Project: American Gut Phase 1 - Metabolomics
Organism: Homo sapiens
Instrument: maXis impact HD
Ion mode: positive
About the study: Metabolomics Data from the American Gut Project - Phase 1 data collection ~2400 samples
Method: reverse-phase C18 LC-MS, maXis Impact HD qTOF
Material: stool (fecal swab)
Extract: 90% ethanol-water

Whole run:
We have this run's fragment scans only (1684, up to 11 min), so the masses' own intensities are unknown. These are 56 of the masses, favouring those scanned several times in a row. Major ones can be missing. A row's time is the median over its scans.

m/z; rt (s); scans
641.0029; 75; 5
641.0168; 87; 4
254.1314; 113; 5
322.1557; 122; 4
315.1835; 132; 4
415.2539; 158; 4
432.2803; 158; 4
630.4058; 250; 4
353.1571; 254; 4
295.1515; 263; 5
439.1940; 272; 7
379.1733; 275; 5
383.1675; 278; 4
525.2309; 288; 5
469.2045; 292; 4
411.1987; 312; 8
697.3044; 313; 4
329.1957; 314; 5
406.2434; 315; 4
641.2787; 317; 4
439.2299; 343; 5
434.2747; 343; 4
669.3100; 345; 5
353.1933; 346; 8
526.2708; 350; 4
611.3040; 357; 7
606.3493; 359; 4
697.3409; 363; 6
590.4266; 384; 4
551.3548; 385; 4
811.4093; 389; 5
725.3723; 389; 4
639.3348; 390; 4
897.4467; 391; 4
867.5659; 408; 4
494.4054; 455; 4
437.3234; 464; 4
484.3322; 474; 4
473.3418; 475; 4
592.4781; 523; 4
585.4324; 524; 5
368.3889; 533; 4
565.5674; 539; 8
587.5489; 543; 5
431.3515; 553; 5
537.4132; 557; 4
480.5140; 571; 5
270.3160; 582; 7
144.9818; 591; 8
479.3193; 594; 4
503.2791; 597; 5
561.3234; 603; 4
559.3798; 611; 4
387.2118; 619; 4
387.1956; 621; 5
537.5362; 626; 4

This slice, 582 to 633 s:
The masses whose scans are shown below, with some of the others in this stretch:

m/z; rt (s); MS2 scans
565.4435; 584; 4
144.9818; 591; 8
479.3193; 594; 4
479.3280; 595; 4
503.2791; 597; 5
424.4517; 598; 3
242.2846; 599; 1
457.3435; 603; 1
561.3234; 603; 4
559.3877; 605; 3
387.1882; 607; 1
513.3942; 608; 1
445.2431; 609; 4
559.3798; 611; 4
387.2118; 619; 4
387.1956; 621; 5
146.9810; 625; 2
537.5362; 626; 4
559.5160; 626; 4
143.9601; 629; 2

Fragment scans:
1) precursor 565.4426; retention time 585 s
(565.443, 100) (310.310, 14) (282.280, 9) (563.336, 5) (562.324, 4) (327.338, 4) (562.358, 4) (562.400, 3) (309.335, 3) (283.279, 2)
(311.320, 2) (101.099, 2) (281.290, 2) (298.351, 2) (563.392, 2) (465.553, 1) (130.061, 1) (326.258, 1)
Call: Tentative composition C32H62NaO6+. This ion alone may not settle the call.

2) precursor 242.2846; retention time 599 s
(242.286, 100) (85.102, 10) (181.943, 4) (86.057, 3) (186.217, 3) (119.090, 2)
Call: Tentative composition C16H36N+.

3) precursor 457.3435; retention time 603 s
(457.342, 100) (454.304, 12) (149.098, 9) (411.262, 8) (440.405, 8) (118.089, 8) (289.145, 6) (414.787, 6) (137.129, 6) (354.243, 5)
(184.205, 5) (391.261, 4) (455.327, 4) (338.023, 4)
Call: Tentative composition C28H45N2O3+. A better scan would help confirm this.

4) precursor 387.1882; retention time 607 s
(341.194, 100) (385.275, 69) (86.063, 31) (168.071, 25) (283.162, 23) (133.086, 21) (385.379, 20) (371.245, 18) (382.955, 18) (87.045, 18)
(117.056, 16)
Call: By mass alone: 87.045 C4H7O2+.

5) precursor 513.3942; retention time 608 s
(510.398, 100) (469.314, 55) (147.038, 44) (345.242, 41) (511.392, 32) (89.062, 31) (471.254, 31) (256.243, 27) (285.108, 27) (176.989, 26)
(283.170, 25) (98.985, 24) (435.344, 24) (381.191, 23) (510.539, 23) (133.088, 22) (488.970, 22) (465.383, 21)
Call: Tentative composition C33H53O4+. A better scan would help confirm this. Some main peaks are unassigned, so the spectrum may be mixed.

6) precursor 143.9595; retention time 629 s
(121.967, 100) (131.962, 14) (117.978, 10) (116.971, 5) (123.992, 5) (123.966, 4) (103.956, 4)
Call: Likely inorganic or metal-containing ion. A better scan would help confirm this.

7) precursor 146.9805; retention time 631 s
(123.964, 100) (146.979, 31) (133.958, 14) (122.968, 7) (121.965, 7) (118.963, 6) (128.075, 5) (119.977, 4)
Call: Likely inorganic or metal-containing ion.

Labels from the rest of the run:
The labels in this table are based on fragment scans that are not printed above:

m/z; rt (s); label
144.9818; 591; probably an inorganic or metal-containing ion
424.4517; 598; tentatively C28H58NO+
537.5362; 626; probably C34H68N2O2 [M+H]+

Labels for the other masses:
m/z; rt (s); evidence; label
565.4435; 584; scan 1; tentatively C32H62NaO6+
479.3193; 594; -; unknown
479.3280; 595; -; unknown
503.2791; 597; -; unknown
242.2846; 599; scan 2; tentatively C16H36N+
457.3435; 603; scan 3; tentatively C28H45N2O3+
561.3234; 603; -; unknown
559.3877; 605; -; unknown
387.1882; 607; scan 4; unknown
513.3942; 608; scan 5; tentatively C33H53O4+ (the spectrum may be mixed)
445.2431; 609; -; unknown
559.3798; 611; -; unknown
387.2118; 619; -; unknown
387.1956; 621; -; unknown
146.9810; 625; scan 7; probably an inorganic or metal-containing ion
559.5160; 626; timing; probably [M+Na]+ of the molecule that gives 537.5362 (C34H68N2O2)
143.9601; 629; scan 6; probably an inorganic or metal-containing ion

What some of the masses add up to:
- At 626 s, 2 masses probably come from one molecule, C34H68N2O2: 537.5362 [M+H]+ and 559.5160 [M+Na]+.